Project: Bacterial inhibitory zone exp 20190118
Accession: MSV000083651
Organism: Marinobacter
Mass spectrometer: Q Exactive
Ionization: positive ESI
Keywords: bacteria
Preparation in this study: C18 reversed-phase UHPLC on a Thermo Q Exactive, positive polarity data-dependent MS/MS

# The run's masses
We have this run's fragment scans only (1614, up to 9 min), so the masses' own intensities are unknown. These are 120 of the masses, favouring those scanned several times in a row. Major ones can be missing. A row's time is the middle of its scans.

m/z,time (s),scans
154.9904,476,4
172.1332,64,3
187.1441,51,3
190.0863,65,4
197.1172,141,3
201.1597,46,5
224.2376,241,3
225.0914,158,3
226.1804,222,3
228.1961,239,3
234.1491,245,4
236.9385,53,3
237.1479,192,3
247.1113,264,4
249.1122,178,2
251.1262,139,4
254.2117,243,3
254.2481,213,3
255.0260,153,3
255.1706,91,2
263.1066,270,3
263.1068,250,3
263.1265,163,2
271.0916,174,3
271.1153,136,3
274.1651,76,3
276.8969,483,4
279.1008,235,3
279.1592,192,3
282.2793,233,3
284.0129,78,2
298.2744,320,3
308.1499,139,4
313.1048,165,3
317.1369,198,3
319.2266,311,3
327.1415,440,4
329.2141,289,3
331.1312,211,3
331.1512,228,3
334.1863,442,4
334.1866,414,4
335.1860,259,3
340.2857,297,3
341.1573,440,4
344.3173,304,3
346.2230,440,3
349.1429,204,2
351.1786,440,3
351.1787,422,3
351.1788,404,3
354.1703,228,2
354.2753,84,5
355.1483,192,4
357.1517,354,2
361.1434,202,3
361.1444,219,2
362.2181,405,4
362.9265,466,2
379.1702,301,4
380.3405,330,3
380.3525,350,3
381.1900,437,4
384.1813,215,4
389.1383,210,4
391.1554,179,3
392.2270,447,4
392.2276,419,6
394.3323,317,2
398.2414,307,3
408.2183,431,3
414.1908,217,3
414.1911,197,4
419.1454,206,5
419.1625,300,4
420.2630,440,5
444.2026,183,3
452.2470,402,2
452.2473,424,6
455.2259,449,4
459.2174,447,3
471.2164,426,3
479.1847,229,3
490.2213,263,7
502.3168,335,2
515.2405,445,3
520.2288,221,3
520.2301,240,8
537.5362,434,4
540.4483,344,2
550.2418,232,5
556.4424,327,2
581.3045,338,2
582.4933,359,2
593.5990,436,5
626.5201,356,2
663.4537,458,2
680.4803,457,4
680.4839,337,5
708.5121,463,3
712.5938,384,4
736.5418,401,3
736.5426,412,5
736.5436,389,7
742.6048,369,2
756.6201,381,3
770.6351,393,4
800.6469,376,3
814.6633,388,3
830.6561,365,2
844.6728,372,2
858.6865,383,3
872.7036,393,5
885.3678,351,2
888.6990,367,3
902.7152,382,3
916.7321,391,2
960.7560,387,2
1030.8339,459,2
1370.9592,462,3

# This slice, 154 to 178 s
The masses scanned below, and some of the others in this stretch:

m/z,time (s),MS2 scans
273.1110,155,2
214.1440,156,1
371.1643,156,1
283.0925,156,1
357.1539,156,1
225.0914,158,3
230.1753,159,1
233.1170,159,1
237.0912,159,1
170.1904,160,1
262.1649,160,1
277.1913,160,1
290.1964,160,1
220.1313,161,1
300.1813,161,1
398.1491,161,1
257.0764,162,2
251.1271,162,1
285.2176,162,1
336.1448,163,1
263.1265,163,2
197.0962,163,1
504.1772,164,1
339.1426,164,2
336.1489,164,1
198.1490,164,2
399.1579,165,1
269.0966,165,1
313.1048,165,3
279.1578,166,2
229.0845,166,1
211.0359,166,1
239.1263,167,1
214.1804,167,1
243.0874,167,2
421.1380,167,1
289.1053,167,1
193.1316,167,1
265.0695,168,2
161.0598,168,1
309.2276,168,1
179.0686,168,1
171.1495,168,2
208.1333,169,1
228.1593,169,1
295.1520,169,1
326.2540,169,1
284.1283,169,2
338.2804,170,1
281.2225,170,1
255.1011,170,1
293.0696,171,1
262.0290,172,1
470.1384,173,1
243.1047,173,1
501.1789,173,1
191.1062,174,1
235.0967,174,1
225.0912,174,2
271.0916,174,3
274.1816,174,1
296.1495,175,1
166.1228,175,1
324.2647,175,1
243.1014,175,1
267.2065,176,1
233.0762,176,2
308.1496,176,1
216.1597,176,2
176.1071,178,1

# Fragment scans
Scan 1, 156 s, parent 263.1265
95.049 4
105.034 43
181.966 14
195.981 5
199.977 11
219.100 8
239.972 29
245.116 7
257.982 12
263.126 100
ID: Tentative composition C15H19O4+.

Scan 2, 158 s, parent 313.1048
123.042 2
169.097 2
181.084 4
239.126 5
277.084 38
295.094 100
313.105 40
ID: Tentative composition C16H18NaO5+. This ion alone may not settle the call.
Annotated peaks:
  181.084 = C8H14NaO3+
  295.094 = C16H16NaO4+ (loss of H2O)
  313.105 = C16H18NaO5+ (precursor)

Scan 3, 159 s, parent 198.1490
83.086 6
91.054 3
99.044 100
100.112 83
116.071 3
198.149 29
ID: Ion C11H20NO2+, likely [M+H]+ of C11H19NO2; structure open.
Annotated peaks:
  83.086 = C6H11+
  99.044 = C5H7O2+ (loss of C6H13N)
  100.112 = C6H14N+ (loss of C5H6O2)
  198.149 = C11H20NO2+ (precursor)
Ranked candidates for C11H19NO2 [M+H]+:
  N-cyclohexyl-4-oxopentanamide, CC(=O)CCC(=O)NC1CCCCC1, p=0.36
  something else, p=0.64

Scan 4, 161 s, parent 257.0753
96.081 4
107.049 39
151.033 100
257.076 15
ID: Ion C14H13N2OS+, likely [M+H]+ of C14H12N2OS; structure open.
Annotated peaks:
  107.049 = C7H7O+
  151.033 = C7H7N2S+
  257.076 = C14H13N2OS+ (precursor)
Ranked candidates for C14H12N2OS [M+H]+:
  2-[(1,3-benzothiazol-2-ylamino)methyl]phenol, Oc1ccccc1CNc1nc2ccccc2s1, p=0.29
  2-(1H-benzimidazol-2-ylsulfanylmethyl)phenol, Oc1ccccc1CSc1nc2ccccc2[nH]1, p=0.03
  something else, p=0.68

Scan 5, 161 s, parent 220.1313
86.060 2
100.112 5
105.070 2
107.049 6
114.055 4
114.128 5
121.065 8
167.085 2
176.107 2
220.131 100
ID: Appears at about the same time as scan 3, and together they fit one molecule, C11H19NO2, as [M+H]+ there and [M+Na]+ here. That would make the ion C11H19NNaO2+.
Annotated peaks:
  86.060 = C4H8NO+
  100.112 = C6H14N+
  105.070 = C8H9+
  107.049 = C7H7O+
  114.055 = C5H8NO2+
  114.128 = C7H16N+
  121.065 = C8H9O+
  220.131 = C11H19NNaO2+ (precursor)

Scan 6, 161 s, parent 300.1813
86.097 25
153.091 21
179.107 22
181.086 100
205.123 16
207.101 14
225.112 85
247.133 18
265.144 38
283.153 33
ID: Ion formula C15H26NO5+; adduct and structure open.
Annotated peaks:
  153.091 = C9H13O2+
  179.107 = C11H15O2+
  181.086 = C10H13O3+
  205.123 = C13H17O2+
  207.101 = C12H15O3+
  225.112 = C12H17O4+ (loss of C3H9NO)
  247.133 = C15H19O3+ (loss of 2 H2O + NH3)
  265.144 = C15H21O4+ (loss of H2O + NH3)
  283.153 = C15H23O5+ (loss of NH3)

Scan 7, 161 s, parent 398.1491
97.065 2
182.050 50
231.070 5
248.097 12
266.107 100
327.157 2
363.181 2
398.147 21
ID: Likely 2-Methylthioribosyl-trans-zeatin, CSc1nc(NCC=C(C)CO)c2ncn(C3OC(CO)C(O)C3O)c2n1 (C16H23N5O5S, [M+H]+).
Annotated peaks:
  266.107 = C11H16N5OS+ (*n1cnc2c(NCC=C(C)CO)nc(SC)nc21)
  398.147 = C16H24N5O5S+ (precursor)
Ranked candidates for C16H23N5O5S [M+H]+:
  2-Methylthioribosyl-trans-zeatin, CSc1nc(NCC=C(C)CO)c2ncn(C3OC(CO)C(O)C3O)c2n1, p=0.71
  something else, p=0.29

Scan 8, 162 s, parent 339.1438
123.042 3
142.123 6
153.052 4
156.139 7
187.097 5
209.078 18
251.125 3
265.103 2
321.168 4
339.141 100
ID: Ion C15H24NaO7+, likely [M+Na]+ of C15H24O7; structure open. This scan alone may not settle the call.
Annotated peaks:
  123.042 = C5H8NaO2+
  153.052 = C6H10NaO3+
  187.097 = C9H15O4+
  209.078 = C9H14NaO4+
  251.125 = C12H20NaO4+ (loss of C3H4O3)
  339.141 = C15H24NaO7+ (precursor)

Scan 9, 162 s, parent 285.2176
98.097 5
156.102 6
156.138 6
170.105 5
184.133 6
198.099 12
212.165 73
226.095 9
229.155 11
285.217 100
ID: Tentative composition C15H29N2O3+.
Annotated peaks:
  98.097 = C6H12N+
  156.102 = C8H14NO2+
  156.138 = C9H18NO+
  184.133 = C10H18NO2+
  212.165 = C12H22NO2+ (loss of C3H7NO)
  229.155 = C11H21N2O3+ (loss of C4H8)
  285.217 = C15H29N2O3+ (precursor)

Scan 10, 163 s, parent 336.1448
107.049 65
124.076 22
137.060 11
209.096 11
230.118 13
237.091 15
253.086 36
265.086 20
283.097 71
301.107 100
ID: Tentative composition C17H22NO6+.
Annotated peaks:
  107.049 = C7H7O+
  124.076 = C7H10NO+
  137.060 = C8H9O2+
  209.096 = C15H13O+
  230.118 = C14H16NO2+
  237.091 = C16H13O2+
  253.086 = C16H13O3+
  265.086 = C17H13O3+
  283.097 = C17H15O4+ (loss of 2 H2O + NH3)
  301.107 = C17H17O5+ (loss of H2O + NH3)

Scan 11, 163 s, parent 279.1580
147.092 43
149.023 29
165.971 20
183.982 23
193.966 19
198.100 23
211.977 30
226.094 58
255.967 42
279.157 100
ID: By mass alone: 147.092 C9H11N2+.

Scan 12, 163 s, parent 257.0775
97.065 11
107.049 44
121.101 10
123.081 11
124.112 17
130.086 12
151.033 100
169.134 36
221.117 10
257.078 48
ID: Tentative composition C13H14NaO4+. This ion alone may not settle the call. Much of the strong signal is not assigned to this ion.

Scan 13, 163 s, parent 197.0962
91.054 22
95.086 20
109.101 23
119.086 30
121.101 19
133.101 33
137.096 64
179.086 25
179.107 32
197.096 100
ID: Ion formula C14H13O+; adduct and structure open.

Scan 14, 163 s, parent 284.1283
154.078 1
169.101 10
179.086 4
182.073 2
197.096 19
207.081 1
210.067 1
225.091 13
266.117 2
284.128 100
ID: Ion C17H18NO3+, likely [M+H]+ of C17H17NO3; structure open.
Annotated peaks:
  169.101 = C13H13+
  179.086 = C14H11+
  182.073 = C13H10O+•
  197.096 = C14H13O+ (loss of C3H5NO2)
  207.081 = C15H11O+ (loss of C2H7NO2)
  225.091 = C15H13O2+ (loss of C2H5NO)
  266.117 = C17H16NO2+ (loss of H2O)
  284.128 = C17H18NO3+ (precursor)

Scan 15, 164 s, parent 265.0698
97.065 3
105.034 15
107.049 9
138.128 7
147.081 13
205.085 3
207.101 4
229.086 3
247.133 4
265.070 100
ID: Ion formula C12H10N4NaO2+; adduct and structure open. This ion alone may not settle the call.

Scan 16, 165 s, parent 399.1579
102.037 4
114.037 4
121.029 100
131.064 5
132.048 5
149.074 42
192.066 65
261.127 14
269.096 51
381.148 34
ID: Ion C18H27N2O6S+, likely [M+H]+ of C18H26N2O6S; structure open.
Annotated peaks:
  114.037 = C5H8NS+
  121.029 = C7H5O2+
  131.064 = C5H11N2S+
  132.048 = C5H10NOS+
  149.074 = C5H13N2OS+
  192.066 = C10H10NO3+
  261.127 = C11H21N2O3S+
  269.096 = C12H17N2O3S+
  381.148 = C18H25N2O5S+ (loss of H2O)
Ranked candidates for C18H26N2O6S [M+H]+:
  CC(C)(CO)C(O)C(=O)NCCC(=O)NCCSC(=O)c1ccc(O)cc1 (in silico), p=0.10
  CC(C)(CO)C(O)C(=O)NCCC(=O)NCCSC(=O)c1ccccc1O (in silico), p=0.06
  something else, p=0.84

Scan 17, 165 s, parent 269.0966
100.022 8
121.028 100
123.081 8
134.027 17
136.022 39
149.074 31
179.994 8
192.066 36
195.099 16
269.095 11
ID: Ion C12H17N2O3S+, likely [M+H]+ of C12H16N2O3S; structure open.
Annotated peaks:
  100.022 = C4H6NS+
  121.028 = C7H5O2+
  123.081 = C8H11O+
  134.027 = C4H8NO2S+
  136.022 = C7H6NS+
  149.074 = C5H13N2OS+
  192.066 = C10H10NO3+ (loss of C2H7NS)
  269.095 = C12H17N2O3S+ (precursor)

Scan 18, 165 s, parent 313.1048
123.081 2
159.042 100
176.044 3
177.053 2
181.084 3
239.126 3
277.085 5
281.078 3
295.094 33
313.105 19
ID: Tentative composition C16H18NaO5+. This ion alone may not settle the call.
Annotated peaks:
  159.042 = C8H8NaO2+
  295.094 = C16H16NaO4+ (loss of H2O)
  313.105 = C16H18NaO5+ (precursor)

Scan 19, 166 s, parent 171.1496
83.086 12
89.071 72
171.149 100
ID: Ion C9H19N2O+, likely [M+H]+ of C9H18N2O; structure open.
Annotated peaks:
  83.086 = C6H11+ (loss of C3H8N2O)
  89.071 = C3H9N2O+ (loss of C6H10)
  171.149 = C9H19N2O+ (precursor)
Ranked candidates for C9H18N2O [M+H]+:
  2-amino-N-cyclohexylpropanamide, CC(N)C(=O)NC1CCCCC1, p=0.08
  2-(methylamino)-N-(1-methylcyclopentyl)acetamide, CNCC(=O)NC1(C)CCCC1, p=0.04
  1-Cyclohexyl-3-ethylurea, CCNC(=O)NC1CCCCC1, p=0.04
  something else, p=0.84

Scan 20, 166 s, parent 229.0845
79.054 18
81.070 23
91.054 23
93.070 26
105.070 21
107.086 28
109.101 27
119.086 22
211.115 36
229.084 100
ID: By mass alone: 119.086 C9H11+, 109.101 C8H13+, 107.086 C8H11+, 105.070 C8H9+, 93.070 C7H9+, 91.054 C7H7+, 81.070 C6H9+, 79.054 C6H7+.

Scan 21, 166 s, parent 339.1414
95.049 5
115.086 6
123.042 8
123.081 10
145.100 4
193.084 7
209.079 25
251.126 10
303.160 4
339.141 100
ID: Ion C15H24NaO7+, likely [M+Na]+ of C15H24O7; structure open. This scan alone may not settle the call.
Annotated peaks:
  95.049 = C6H7O+
  123.042 = C5H8NaO2+
  123.081 = C8H11O+
  145.100 = C11H13+
  193.084 = C9H14NaO3+
  209.079 = C9H14NaO4+
  251.126 = C12H20NaO4+ (loss of C3H4O3)
  339.141 = C15H24NaO7+ (precursor)

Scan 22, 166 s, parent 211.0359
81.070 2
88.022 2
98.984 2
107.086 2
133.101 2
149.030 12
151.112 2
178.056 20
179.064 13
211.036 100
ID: Tentative composition C9H11N2S2+.
Annotated peaks:
  81.070 = C6H9+
  88.022 = C3H6NS+
  107.086 = C8H11+
  149.030 = C8H7NS+•
  178.056 = C9H10N2S+•
  179.064 = C9H11N2S+ (loss of S)
  211.036 = C9H11N2S2+ (precursor)

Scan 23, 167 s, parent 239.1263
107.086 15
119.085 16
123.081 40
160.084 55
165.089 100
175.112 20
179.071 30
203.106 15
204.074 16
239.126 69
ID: Losses from the precursor: 2 H2O to 203.106. By mass alone: 119.085 C9H11+, 107.086 C8H11+.

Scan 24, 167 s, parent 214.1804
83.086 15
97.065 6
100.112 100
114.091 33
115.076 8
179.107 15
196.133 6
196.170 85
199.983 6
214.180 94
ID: Ion C12H24NO2+, likely [M+H]+ of C12H23NO2; structure open.
Annotated peaks:
  83.086 = C6H11+
  97.065 = C6H9O+
  100.112 = C6H14N+
  114.091 = C6H12NO+
  115.076 = C6H11O2+ (loss of C6H13N)
  196.170 = C12H22NO+ (loss of H2O)
  214.180 = C12H24NO2+ (precursor)
Ranked candidates for C12H23NO2 [M+H]+:
  N-cyclohexyl-6-hydroxyhexanamide, O=C(CCCCCO)NC1CCCCC1 (in silico), p=0.17
  something else, p=0.83

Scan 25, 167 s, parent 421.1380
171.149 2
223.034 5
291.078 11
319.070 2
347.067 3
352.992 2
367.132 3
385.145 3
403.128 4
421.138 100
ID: Comes out with scan 16, and together they fit one molecule, C18H26N2O6S, as [M+H]+ there and [M+Na]+ here. The ion is then C18H26N2NaO6S+.
Annotated peaks:
  171.149 = C9H19N2O+
  347.067 = C14H16N2NaO5S+ (loss of C4H10O)
  385.145 = C17H25N2O6S+ (loss of CHNa)
  403.128 = C18H24N2NaO5S+ (loss of H2O)
  421.138 = C18H26N2NaO6S+ (precursor)

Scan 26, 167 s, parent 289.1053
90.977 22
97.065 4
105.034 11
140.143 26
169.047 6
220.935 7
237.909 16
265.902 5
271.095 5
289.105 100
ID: Losses from the precursor: H2O to 271.095. By mass alone: 140.143 C9H18N+.

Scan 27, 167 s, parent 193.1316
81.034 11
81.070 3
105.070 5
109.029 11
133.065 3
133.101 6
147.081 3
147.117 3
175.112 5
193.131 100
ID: Appears at about the same time as scan 19, and the two masses fit one molecule, C9H18N2O, as [M+H]+ there and [M+Na]+ here. From this scan alone: By mass alone: 147.117 C11H15+, 133.101 C10H13+, 105.070 C8H9+, 81.070 C6H9+.

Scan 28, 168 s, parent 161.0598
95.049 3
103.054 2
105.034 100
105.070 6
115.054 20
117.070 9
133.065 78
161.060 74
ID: Ion formula C10H9O2+; adduct and structure open.
Annotated peaks:
  105.034 = C7H5O+ (loss of C3H4O)
  105.070 = C8H9+ (loss of C2O2)
  115.054 = C9H7+ (loss of CH2O2)
  117.070 = C9H9+ (loss of CO2)
  133.065 = C9H9O+ (loss of CO)
  161.060 = C10H9O2+ (precursor)

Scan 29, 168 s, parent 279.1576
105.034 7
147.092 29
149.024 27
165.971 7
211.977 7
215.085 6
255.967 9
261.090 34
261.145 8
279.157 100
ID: By mass alone: 147.092 C9H11N2+.

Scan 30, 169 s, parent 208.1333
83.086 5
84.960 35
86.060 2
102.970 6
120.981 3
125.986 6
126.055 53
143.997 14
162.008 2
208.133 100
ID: Tentative composition C12H18NO2+.

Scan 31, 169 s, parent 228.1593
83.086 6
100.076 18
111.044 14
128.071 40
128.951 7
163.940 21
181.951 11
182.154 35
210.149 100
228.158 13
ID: Ion C12H22NO3+, likely [M+H]+ of C12H21NO3; structure open.
Annotated peaks:
  83.086 = C6H11+
  100.076 = C5H10NO+
  111.044 = C6H7O2+
  128.071 = C6H10NO2+
  182.154 = C11H20NO+ (loss of CH2O2)
  210.149 = C12H20NO2+ (loss of H2O)
  228.158 = C12H22NO3+ (precursor)
Ranked candidates for C12H21NO3 [M+H]+:
  6-(cyclohexylamino)-6-oxohexanoic acid, O=C(O)CCCCC(=O)NC1CCCCC1, p=0.10
  something else, p=0.90

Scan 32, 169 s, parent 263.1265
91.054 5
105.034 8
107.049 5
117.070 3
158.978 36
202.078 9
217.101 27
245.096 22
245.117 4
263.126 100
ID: Losses from the precursor: H2O to 245.117. By mass alone: 117.070 C9H9+, 91.054 C7H7+.

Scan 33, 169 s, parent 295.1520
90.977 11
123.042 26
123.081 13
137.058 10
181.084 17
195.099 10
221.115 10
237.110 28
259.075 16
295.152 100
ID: Tentative composition C14H24NaO5+. This ion alone may not settle the call.
Annotated peaks:
  123.042 = C5H8NaO2+
  123.081 = C8H11O+
  137.058 = C6H10NaO2+
  181.084 = C8H14NaO3+
  195.099 = C9H16NaO3+
  221.115 = C11H18NaO3+ (loss of C3H6O2)
  237.110 = C11H18NaO4+ (loss of C3H6O)
  295.152 = C14H24NaO5+ (precursor)

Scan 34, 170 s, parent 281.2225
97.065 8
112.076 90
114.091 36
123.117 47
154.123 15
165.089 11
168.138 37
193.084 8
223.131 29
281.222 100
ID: Ion formula C16H29N2O2+; adduct and structure open.
Annotated peaks:
  97.065 = C6H9O+
  112.076 = C6H10NO+
  114.091 = C6H12NO+
  123.117 = C9H15+
  154.123 = C9H16NO+
  168.138 = C10H18NO+
  281.222 = C16H29N2O2+ (precursor)

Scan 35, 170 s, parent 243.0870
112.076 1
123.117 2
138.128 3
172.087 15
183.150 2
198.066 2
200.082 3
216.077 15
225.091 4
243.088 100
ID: Tentatively lumichrome, Cc1cc2nc3[nH]c(=O)[nH]c(=O)c3nc2cc1C or a related isomer (C12H10N4O2, [M+H]+).
Annotated peaks:
  172.087 = C10H10N3+ (loss of C2HNO2)
  198.066 = C11H8N3O+ (loss of CH3NO)
  200.082 = C11H10N3O+ (loss of HNCO)
  216.077 = C11H10N3O2+ (loss of HCN)
  243.088 = C12H11N4O2+ (precursor)

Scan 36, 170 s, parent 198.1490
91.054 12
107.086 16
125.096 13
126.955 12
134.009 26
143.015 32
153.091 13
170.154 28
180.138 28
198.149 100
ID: Ion formula C11H20NO2+; adduct and structure open.
Annotated peaks:
  91.054 = C7H7+
  107.086 = C8H11+ (loss of C3H9NO2)
  125.096 = C8H13O+ (loss of C3H7NO)
  153.091 = C9H13O2+ (loss of C2H7N)
  170.154 = C10H20NO+ (loss of CO)
  180.138 = C11H18NO+ (loss of H2O)
  198.149 = C11H20NO2+ (precursor)

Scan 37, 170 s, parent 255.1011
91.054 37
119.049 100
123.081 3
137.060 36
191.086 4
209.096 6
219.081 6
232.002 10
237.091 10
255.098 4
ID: Ion C16H15O3+, likely [M+H]+ of C16H14O3; structure open.
Annotated peaks:
  91.054 = C7H7+
  119.049 = C8H7O+
  137.060 = C8H9O2+
  191.086 = C15H11+ (loss of CH2O2 + H2O)
  209.096 = C15H13O+ (loss of CH2O2)
  219.081 = C16H11O+ (loss of 2 H2O)
  237.091 = C16H13O2+ (loss of H2O)

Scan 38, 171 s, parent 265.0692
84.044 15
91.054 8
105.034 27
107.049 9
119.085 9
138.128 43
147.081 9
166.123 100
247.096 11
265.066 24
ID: Appears at about the same time as scan 35, and together they fit one molecule, C12H10N4O2, as [M+H]+ there and [M+Na]+ here. The ion is then C12H10N4NaO2+.

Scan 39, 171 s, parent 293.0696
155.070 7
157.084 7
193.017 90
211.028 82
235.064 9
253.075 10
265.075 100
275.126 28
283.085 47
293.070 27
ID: Likely metal adduct ion.

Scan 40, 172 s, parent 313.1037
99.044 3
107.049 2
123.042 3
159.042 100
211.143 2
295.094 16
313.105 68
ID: Ion C16H18NaO5+, likely [M+Na]+ of C16H18O5; structure open. This ion alone may not settle the call.
Annotated peaks:
  159.042 = C8H8NaO2+
  295.094 = C16H16NaO4+ (loss of H2O)
  313.105 = C16H18NaO5+ (precursor)

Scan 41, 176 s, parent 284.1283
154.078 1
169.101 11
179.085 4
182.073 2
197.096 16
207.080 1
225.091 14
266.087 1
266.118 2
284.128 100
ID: Ion C17H18NO3+, likely [M+H]+ of C17H17NO3; structure open.
Annotated peaks:
  169.101 = C13H13+
  179.085 = C14H11+
  182.073 = C13H10O+•
  197.096 = C14H13O+ (loss of C3H5NO2)
  207.080 = C15H11O+ (loss of C2H7NO2)
  225.091 = C15H13O2+ (loss of C2H5NO)
  266.118 = C17H16NO2+ (loss of H2O)
  284.128 = C17H18NO3+ (precursor)

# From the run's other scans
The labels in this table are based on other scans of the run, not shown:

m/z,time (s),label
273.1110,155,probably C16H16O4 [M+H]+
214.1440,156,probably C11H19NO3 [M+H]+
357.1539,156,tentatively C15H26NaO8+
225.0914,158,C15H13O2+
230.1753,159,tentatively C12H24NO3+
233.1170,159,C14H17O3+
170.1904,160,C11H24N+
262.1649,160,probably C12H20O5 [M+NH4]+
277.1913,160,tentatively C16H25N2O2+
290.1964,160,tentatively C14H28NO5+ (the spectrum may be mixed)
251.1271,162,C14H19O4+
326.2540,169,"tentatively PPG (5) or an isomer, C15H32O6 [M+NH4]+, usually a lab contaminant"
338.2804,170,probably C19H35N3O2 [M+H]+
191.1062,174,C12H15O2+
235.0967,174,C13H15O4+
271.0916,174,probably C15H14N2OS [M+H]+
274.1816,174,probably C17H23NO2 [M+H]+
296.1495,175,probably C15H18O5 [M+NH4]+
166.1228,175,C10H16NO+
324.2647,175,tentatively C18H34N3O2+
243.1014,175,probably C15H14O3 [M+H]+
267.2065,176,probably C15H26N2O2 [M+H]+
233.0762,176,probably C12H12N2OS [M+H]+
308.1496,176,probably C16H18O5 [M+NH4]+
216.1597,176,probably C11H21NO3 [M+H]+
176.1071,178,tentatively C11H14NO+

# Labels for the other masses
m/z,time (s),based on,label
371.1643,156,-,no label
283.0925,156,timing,probably [M+K]+ of the molecule that gives 262.1649 (C12H20O5)
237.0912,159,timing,probably [M+H-2H2O]+ of the molecule that gives 273.1110 (C16H16O4)
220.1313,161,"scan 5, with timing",probably [M+Na]+ of the molecule that gives 198.1490 (C11H19NO2)
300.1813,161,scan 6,C15H26NO5+
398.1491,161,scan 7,"likely 2-Methylthioribosyl-trans-zeatin, C16H23N5O5S [M+H]+"
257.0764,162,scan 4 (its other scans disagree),probably C14H12N2OS [M+H]+
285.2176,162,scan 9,tentatively C15H29N2O3+
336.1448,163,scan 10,tentatively C17H22NO6+
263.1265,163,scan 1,tentatively C15H19O4+
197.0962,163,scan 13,probably C14H13O+
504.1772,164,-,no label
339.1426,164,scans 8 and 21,probably C15H24O7 [M+Na]+
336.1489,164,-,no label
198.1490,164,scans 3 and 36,probably C11H19NO2 [M+H]+
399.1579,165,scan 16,probably C18H26N2O6S [M+H]+
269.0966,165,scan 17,probably C12H16N2O3S [M+H]+
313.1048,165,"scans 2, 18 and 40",probably C16H18O5 [M+Na]+
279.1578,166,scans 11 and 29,no label
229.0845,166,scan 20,no label
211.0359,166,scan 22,tentatively C9H11N2S2+
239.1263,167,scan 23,no label
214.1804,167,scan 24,probably C12H23NO2 [M+H]+
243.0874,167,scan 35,"tentatively lumichrome or an isomer, C12H10N4O2 [M+H]+"
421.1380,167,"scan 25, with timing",probably [M+Na]+ of the molecule that gives 399.1579 (C18H26N2O6S)
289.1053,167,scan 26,no label
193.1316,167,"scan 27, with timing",probably [M+Na]+ of the molecule that gives 171.1495 (C9H18N2O)
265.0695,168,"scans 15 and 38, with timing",probably [M+Na]+ of the molecule that gives 243.0874 (tentatively lumichrome or an isomer)
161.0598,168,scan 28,C10H9O2+
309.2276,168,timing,"probably [M+H]+ of the molecule that gives 326.2540 (tentatively PPG (5) or an isomer), usually a lab contaminant"
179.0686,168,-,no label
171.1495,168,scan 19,probably C9H18N2O [M+H]+
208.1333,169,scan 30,tentatively C12H18NO2+
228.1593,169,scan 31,probably C12H21NO3 [M+H]+
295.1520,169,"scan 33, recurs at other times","tentatively C14H24NaO5+ (perhaps background, or a peak's tail)"
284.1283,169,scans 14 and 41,probably C17H17NO3 [M+H]+
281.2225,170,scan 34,C16H29N2O2+
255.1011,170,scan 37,probably C16H14O3 [M+H]+
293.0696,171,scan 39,probably a metal adduct ion
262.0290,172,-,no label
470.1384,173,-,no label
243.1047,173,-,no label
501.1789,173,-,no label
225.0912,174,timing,probably [M+H-H2O]+ of the molecule that gives 243.1014 (C15H14O3)

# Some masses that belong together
- At 155 s, 2 masses probably come from one molecule, C16H16O4: 273.1110 [M+H]+ and 237.0912 [M+H-2H2O]+.
- At 160 s, 2 masses probably come from one molecule, C12H20O5: 262.1649 [M+NH4]+ and 283.0925 [M+K]+.
- At 164 s, 2 masses probably come from one molecule, C11H19NO2: 198.1490 [M+H]+ and 220.1313 [M+Na]+.
- At 165 s, 2 masses probably come from one molecule, C18H26N2O6S: 399.1579 [M+H]+ and 421.1380 [M+Na]+.
- At 167 s, 2 masses probably come from one molecule, tentatively lumichrome or an isomer (C12H10N4O2): 243.0874 [M+H]+ and 265.0695 [M+Na]+.
- At 168 s, 2 masses probably come from one molecule, C9H18N2O: 171.1495 [M+H]+ and 193.1316 [M+Na]+.
- At 169 s, 2 masses probably come from one molecule, tentatively PPG (5) or an isomer (C15H32O6), usually a lab contaminant: 326.2540 [M+NH4]+ and 309.2276 [M+H]+.
- At 175 s, 2 masses probably come from one molecule, C15H14O3: 243.1014 [M+H]+ and 225.0912 [M+H-H2O]+.